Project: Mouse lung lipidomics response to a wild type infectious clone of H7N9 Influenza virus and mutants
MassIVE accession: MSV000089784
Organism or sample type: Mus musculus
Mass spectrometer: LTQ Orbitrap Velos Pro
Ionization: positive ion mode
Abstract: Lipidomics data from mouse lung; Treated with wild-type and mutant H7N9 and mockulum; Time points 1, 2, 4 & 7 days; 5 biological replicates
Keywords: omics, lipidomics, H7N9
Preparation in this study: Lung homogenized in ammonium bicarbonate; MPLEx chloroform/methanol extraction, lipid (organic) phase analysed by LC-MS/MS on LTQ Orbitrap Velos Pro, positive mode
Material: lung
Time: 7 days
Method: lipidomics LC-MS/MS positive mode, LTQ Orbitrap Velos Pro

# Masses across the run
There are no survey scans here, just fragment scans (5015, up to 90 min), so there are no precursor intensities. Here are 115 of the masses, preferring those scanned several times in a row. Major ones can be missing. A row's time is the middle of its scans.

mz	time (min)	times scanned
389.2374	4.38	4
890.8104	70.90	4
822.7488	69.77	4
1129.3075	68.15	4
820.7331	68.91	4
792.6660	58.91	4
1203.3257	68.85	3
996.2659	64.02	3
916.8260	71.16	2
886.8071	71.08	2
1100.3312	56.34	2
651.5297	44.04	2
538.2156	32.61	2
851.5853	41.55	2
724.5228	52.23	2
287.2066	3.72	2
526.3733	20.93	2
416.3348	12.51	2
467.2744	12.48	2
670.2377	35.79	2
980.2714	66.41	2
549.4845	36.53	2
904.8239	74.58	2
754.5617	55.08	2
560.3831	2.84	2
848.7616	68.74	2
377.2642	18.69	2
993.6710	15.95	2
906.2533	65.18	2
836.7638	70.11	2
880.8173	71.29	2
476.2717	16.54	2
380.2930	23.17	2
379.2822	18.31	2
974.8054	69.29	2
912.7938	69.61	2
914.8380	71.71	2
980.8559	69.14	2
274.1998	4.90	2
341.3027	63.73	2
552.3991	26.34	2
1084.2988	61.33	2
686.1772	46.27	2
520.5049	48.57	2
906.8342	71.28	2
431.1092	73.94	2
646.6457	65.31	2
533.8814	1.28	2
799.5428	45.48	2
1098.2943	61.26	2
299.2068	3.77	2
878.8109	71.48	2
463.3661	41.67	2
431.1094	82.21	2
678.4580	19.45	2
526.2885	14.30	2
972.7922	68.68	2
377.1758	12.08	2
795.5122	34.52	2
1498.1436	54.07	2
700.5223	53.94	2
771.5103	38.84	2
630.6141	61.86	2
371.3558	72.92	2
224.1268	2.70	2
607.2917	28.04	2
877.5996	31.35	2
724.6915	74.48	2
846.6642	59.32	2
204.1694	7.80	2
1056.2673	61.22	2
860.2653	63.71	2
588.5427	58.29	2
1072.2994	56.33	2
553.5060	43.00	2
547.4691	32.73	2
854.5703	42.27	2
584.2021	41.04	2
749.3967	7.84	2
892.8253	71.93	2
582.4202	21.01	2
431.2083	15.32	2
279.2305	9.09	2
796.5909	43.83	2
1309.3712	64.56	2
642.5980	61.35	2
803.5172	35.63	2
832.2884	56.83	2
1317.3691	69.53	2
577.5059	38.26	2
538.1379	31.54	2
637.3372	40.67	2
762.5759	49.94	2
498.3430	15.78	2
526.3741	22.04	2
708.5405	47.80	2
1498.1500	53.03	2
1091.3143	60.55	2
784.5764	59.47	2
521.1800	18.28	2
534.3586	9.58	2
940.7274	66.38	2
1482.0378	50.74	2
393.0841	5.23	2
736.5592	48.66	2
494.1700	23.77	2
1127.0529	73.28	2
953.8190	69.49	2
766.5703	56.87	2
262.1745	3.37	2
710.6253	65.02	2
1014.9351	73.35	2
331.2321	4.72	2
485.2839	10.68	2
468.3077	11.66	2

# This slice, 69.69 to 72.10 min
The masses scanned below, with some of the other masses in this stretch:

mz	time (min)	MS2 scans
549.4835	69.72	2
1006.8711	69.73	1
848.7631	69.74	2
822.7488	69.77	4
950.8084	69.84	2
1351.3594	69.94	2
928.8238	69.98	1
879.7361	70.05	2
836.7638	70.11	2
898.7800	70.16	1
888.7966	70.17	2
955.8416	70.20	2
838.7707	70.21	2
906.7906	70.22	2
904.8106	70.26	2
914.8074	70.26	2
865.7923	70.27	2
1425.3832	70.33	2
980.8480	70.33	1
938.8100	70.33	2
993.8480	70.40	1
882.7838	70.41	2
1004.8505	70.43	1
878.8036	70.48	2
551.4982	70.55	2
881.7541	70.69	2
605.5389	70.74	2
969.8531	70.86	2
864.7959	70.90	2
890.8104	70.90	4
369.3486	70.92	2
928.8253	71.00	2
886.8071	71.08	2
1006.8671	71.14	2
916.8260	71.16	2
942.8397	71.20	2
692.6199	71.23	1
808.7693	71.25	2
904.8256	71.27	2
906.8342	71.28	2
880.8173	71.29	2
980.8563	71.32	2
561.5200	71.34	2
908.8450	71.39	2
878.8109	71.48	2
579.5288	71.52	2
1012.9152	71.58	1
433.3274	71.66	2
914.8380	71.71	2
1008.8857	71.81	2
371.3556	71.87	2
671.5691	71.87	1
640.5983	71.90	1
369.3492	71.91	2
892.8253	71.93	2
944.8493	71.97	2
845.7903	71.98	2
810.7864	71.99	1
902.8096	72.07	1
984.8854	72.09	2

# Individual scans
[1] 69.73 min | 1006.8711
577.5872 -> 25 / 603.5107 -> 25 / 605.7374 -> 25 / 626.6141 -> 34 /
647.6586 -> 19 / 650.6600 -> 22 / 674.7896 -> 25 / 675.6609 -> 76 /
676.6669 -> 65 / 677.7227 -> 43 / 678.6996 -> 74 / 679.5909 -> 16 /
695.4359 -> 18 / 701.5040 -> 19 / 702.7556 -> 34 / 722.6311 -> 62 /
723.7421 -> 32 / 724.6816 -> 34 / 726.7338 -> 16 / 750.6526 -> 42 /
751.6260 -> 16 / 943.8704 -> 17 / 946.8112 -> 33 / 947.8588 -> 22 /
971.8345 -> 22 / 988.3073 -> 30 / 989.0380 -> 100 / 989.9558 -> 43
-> Best ion formula, uncertain: C65H116NO6+.

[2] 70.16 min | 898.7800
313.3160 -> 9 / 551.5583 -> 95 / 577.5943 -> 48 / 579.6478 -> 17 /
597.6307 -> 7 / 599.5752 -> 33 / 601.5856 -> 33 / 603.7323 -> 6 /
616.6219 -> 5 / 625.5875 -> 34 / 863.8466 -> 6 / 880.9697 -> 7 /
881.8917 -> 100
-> Best ion formula, uncertain: C57H104NO6+.

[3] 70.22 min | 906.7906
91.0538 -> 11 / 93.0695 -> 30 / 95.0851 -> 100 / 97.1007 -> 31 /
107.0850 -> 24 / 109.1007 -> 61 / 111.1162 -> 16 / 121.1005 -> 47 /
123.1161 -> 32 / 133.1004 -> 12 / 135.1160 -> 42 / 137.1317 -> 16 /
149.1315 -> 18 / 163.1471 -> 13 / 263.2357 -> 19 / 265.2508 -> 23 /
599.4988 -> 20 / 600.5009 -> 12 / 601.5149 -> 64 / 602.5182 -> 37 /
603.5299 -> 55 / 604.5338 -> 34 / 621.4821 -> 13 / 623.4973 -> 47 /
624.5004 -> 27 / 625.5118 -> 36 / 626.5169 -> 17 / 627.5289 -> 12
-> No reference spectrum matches. No confident formula. Small ions: 163.1471 C12H19+, 149.1315 C11H17+, 137.1317 C10H17+, 135.1160 C10H15+, 133.1004 C10H13+, 123.1161 C9H15+, 121.1005 C9H13+, 111.1162 C8H15+, 109.1007 C8H13+, 107.0850 C8H11+, 97.1007 C7H13+, 95.0851 C7H11+, 93.0695 C7H9+, 91.0538 C7H7+.

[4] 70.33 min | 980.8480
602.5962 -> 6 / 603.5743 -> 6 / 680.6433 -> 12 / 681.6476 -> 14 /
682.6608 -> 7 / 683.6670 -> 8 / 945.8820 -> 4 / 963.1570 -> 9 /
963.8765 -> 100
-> Best ion formula, uncertain: C63H112NO6+. What was isolated is the M+2 isotope of that ion.

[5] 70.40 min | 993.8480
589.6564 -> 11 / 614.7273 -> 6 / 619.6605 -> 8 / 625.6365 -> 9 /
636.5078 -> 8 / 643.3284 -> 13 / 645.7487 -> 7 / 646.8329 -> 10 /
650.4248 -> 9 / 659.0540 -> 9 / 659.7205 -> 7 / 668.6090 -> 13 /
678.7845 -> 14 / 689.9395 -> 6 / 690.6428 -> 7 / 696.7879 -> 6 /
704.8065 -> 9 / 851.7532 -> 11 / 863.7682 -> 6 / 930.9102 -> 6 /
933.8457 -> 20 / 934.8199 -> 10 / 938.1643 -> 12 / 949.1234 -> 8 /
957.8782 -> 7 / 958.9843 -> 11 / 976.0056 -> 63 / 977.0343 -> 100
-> Best ion formula, uncertain: C63H113N2O6+. This ion alone may not settle the call.

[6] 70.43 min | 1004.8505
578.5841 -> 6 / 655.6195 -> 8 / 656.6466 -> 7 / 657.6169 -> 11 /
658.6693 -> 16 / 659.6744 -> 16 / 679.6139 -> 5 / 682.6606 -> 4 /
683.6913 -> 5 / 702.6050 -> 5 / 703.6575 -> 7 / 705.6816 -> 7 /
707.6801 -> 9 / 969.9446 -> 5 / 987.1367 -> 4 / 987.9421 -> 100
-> Best ion formula, uncertain: C63H115NNaO6+. This ion alone may not settle the call. Much of the strong signal is not assigned to this ion.

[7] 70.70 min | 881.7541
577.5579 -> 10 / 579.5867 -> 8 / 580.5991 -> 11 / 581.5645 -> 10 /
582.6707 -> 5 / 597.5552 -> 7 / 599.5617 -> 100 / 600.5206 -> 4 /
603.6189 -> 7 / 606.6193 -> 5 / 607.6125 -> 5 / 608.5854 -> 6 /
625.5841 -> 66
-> The ion is C55H102NaO6+. A better scan would help confirm this.

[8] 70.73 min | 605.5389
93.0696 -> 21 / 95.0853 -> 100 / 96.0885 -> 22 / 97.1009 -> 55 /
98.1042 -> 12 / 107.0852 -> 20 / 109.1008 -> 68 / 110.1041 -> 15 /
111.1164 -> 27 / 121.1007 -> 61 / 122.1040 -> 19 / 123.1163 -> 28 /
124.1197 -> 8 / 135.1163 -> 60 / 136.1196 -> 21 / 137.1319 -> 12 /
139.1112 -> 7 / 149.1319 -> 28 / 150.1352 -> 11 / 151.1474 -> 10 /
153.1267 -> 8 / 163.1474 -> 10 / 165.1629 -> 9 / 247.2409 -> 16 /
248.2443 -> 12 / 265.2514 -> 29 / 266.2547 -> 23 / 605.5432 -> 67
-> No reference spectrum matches. Tentative formulas, best first: C39H74O2P+ 0.79. The first would be C39H73O2P as [M+H]+. Small ions: 165.1629 C12H21+, 163.1474 C12H19+, 153.1267 C10H17O+, 151.1474 C11H19+, 149.1319 C11H17+, 139.1112 C9H15O+, 137.1319 C10H17+, 135.1163 C10H15+, 123.1163 C9H15+, 121.1007 C9H13+, 111.1164 C8H15+, 109.1008 C8H13+, 107.0852 C8H11+, 97.1009 C7H13+, 95.0853 C7H11+, 93.0696 C7H9+.

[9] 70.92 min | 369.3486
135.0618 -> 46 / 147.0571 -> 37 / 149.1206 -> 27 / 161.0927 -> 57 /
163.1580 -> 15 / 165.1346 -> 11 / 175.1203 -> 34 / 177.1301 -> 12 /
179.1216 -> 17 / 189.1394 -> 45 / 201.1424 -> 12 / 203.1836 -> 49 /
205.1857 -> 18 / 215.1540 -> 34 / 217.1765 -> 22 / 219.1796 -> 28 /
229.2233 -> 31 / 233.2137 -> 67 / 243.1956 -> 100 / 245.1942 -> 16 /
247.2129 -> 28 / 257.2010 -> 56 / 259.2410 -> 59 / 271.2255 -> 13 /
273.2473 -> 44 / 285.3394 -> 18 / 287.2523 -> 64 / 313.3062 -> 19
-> The ion is C27H45+. A better scan would help confirm this. Much of the strong signal is not assigned to this ion.

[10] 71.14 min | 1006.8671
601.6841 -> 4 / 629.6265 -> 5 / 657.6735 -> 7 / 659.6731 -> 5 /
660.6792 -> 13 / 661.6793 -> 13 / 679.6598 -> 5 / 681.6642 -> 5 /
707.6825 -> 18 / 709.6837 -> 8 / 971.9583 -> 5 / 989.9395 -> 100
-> Best ion formula, uncertain: C63H117NNaO6+. This ion alone may not settle the call. Much of the strong signal is not assigned to this ion.

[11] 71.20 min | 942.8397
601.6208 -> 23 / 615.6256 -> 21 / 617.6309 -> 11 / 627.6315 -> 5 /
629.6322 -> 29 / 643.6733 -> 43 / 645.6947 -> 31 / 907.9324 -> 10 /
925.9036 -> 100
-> The ion is C60H112NO6+. A better scan would help confirm this.

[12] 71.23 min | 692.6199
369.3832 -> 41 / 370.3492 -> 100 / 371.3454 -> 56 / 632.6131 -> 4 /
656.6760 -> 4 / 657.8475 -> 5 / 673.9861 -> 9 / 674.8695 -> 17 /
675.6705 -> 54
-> Best ion formula, uncertain: C47H80NO2+. What was isolated is the M+2 isotope of that ion.

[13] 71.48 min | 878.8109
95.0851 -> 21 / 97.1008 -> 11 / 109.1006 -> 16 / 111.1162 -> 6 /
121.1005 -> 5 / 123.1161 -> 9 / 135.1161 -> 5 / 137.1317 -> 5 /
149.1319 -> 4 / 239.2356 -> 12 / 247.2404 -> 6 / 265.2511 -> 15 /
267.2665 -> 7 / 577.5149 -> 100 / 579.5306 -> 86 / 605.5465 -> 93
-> triacylglycerol; TG 52:1; C55H104O6; [M+NH4]+. Sum composition; the individual chains are not resolved.
Peaks: 95.0851 C7H11+ | 97.1008 C7H13+ | 109.1006 C8H13+ | 111.1162 C8H15+ | 121.1005 C9H13+ | 123.1161 C9H15+ | 135.1161 C10H15+ | 137.1317 C10H17+ | 149.1319 C11H17+ | 239.2356 C16H31O+ | 247.2404 C18H31+ | 265.2511 C18H33O+ | 267.2665 C18H35O+ | 577.5149 C37H69O4+ | 579.5306 C37H71O4+ | 605.5465 C39H73O4+

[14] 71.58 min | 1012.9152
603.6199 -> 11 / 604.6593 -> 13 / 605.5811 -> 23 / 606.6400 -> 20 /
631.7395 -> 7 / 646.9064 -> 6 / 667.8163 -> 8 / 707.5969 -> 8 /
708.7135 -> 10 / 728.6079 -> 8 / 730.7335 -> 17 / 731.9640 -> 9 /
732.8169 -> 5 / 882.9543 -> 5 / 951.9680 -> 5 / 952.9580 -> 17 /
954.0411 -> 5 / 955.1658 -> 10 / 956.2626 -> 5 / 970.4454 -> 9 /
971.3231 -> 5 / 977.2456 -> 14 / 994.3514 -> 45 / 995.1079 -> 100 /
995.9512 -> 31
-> Best ion formula, uncertain: C65H122NO6+. A better scan would help confirm this.

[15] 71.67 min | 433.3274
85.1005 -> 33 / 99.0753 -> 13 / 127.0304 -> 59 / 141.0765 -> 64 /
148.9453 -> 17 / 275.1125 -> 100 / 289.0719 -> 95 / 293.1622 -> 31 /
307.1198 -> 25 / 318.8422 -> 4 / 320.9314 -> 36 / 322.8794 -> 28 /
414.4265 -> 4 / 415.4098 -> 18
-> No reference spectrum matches. No confident formula. Small ions: 141.0765 C5H9N4O+, 85.1005 C6H13+.

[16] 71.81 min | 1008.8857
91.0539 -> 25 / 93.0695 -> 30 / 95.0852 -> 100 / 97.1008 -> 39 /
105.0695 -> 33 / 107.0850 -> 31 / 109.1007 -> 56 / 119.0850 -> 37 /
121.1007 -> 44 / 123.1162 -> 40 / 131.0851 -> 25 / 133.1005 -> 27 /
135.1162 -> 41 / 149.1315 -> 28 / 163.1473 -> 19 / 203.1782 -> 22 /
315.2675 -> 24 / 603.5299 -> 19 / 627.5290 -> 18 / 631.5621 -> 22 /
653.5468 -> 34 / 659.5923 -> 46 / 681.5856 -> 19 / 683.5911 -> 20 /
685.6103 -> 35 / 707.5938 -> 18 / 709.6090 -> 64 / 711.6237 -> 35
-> [M+NH4]+ of TG 62:6, C65H114O6 (rule-based lipid annotation). Sum composition; the individual chains are not resolved.
Peaks: 91.0539 C7H7+ | 93.0695 C7H9+ | 95.0852 C7H11+ | 97.1008 C7H13+ | 105.0695 C8H9+ | 107.0850 C8H11+ | 109.1007 C8H13+ | 119.0850 C9H11+ | 121.1007 C9H13+ | 123.1162 C9H15+ | 131.0851 C10H11+ | 133.1005 C10H13+ | 135.1162 C10H15+ | 149.1315 C11H17+ | 163.1473 C12H19+ | 203.1782 C15H23+ | 315.2675 C22H35O+ | 603.5299 C39H71O4+ | 627.5290 C41H71O4+ | 631.5621 C41H75O4+ | 653.5468 C43H73O4+ | 659.5923 C43H79O4+ | 683.5911 C45H79O4+ | 685.6103 C45H81O4+ | 707.5938 C47H79O4+ | 709.6090 C47H81O4+ | 711.6237 C47H83O4+

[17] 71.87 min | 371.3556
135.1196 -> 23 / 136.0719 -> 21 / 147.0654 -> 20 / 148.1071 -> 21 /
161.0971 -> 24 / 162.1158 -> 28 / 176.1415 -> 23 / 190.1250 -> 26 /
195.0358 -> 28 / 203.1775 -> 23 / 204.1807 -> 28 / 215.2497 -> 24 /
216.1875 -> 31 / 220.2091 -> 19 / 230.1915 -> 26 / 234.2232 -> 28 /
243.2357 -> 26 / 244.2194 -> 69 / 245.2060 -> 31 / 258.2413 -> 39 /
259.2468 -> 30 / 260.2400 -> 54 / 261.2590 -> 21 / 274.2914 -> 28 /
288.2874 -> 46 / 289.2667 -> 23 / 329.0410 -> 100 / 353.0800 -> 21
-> Best ion formula, uncertain: C27H45+. What was isolated is the M+2 isotope of that ion.

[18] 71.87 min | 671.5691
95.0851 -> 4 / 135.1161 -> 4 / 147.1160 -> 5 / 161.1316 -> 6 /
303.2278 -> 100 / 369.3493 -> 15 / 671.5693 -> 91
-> C45H76O2, [M+Na]+: CE 18:2 or an isomer (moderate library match).
Peaks: 161.1316 C12H17+ | 303.2278 C18H32NaO2+ | 369.3493 C27H45+ | 671.5693 C45H76NaO2+ precursor

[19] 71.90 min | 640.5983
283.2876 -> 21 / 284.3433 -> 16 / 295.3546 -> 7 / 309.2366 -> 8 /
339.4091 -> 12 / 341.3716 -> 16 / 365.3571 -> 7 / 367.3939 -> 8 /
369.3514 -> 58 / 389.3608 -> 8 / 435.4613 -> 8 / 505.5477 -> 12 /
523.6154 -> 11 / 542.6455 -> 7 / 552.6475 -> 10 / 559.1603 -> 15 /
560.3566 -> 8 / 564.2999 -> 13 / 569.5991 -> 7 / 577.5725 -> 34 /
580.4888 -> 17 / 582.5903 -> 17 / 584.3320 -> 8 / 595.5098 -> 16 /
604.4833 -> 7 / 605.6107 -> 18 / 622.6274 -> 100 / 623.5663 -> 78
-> cholesteryl ester; CE 16:1; C43H74O2; [M+NH4]+.
Peaks: 369.3514 C27H45+ | 569.5991 C41H77+

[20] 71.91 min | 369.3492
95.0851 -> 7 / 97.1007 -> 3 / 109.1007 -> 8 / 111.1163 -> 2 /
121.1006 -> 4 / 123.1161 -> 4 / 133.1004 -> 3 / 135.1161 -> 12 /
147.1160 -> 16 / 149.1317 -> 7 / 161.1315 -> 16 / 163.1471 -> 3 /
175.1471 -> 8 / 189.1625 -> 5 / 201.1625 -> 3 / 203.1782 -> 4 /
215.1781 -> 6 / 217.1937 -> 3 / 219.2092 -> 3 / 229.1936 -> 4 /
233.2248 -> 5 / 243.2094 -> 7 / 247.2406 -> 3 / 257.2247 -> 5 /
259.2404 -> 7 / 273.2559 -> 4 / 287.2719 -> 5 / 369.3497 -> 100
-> The ion is C27H45+.
Peaks: 95.0851 C7H11+ | 97.1007 C7H13+ | 109.1007 C8H13+ | 111.1163 C8H15+ | 121.1006 C9H13+ | 123.1161 C9H15+ | 133.1004 C10H13+ | 135.1161 C10H15+ | 147.1160 C11H15+ | 149.1317 C11H17+ | 161.1315 C12H17+ | 163.1471 C12H19+ | 175.1471 C13H19+ | 189.1625 C14H21+ | 201.1625 C15H21+ | 203.1782 C15H23+ | 215.1781 C16H23+ | 217.1937 C16H25+ | 219.2092 C16H27+ | 229.1936 C17H25+ | 233.2248 C17H29+ | 243.2094 C18H27+ | 247.2406 C18H31+ | 257.2247 C19H29+ | 259.2404 C19H31+ | 273.2559 C20H33+ | 287.2719 C21H35+ | 369.3497 C27H45+ precursor

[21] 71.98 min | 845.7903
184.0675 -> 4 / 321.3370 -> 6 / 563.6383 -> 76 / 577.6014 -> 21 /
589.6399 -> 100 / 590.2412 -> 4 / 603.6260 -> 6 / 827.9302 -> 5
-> Best ion formula, uncertain: C55H105O5+. This ion alone may not settle the call. Much of the strong signal is not assigned to this ion.

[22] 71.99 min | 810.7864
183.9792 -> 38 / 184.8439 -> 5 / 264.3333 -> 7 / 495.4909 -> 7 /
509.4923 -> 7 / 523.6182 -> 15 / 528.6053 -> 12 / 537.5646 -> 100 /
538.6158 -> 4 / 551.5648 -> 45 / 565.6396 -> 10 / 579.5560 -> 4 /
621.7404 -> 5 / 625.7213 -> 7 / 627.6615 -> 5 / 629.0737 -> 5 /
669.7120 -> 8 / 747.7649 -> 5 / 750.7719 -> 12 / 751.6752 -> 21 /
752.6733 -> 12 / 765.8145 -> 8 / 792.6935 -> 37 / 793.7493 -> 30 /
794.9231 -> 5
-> Best ion formula, uncertain: C51H104NO5+.

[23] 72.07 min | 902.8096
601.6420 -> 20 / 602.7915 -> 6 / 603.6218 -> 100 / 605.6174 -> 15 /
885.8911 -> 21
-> Best ion formula, uncertain: C57H108NO6+.

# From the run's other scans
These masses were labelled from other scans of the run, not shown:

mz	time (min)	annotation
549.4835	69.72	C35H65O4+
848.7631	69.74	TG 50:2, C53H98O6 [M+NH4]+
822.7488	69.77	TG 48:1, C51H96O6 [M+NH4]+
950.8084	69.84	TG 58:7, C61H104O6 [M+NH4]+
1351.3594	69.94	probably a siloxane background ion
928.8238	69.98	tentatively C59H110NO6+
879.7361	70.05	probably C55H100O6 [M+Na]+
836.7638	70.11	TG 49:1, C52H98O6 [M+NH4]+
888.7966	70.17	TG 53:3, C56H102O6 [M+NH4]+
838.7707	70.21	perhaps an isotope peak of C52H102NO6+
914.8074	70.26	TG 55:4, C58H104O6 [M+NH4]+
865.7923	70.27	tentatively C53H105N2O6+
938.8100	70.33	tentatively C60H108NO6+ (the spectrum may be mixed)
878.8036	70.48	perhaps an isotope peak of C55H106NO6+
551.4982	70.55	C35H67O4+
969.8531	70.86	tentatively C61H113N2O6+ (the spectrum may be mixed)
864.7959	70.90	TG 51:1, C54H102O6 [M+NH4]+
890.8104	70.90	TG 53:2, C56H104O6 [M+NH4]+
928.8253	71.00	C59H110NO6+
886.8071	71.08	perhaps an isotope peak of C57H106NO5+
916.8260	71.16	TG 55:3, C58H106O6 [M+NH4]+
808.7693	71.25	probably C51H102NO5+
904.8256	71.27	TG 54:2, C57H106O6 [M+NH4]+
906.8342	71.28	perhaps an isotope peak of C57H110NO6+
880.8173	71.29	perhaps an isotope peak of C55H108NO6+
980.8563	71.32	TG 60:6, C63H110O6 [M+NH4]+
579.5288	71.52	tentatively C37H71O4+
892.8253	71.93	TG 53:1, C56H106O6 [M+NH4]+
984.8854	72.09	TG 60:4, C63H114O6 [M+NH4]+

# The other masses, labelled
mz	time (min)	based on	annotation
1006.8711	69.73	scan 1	tentatively C65H116NO6+
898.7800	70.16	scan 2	tentatively C57H104NO6+
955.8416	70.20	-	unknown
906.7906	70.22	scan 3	unknown
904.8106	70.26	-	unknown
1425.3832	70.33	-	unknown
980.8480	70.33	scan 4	perhaps an isotope peak of C63H112NO6+
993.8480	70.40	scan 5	tentatively C63H113N2O6+
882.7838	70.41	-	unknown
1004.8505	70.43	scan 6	tentatively C63H115NNaO6+ (the spectrum may be mixed)
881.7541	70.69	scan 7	probably C55H102NaO6+
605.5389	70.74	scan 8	unknown
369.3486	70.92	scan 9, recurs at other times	probably C27H45+ (the spectrum may be mixed) (perhaps background, or a peak's tail)
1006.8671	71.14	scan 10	tentatively C63H117NNaO6+ (the spectrum may be mixed)
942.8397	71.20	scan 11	probably C60H112NO6+
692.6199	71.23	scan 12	perhaps an isotope peak of C47H80NO2+
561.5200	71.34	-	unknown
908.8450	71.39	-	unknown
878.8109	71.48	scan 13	TG 52:1, C55H104O6 [M+NH4]+
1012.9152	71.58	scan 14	tentatively C65H122NO6+
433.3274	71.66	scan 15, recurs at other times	unknown (perhaps background, or a peak's tail)
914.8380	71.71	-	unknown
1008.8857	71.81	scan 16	TG 62:6, C65H114O6 [M+NH4]+
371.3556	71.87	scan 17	perhaps an isotope peak of C27H45+
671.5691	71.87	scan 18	tentatively CE 18:2 or an isomer, C45H76O2 [M+Na]+
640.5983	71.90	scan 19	CE 16:1, C43H74O2 [M+NH4]+
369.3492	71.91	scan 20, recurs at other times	C27H45+ (perhaps background, or a peak's tail)
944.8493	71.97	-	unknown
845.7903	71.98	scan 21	tentatively C55H105O5+ (the spectrum may be mixed)
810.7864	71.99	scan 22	tentatively C51H104NO5+
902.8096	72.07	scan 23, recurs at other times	tentatively C57H108NO6+ (perhaps background, or a peak's tail)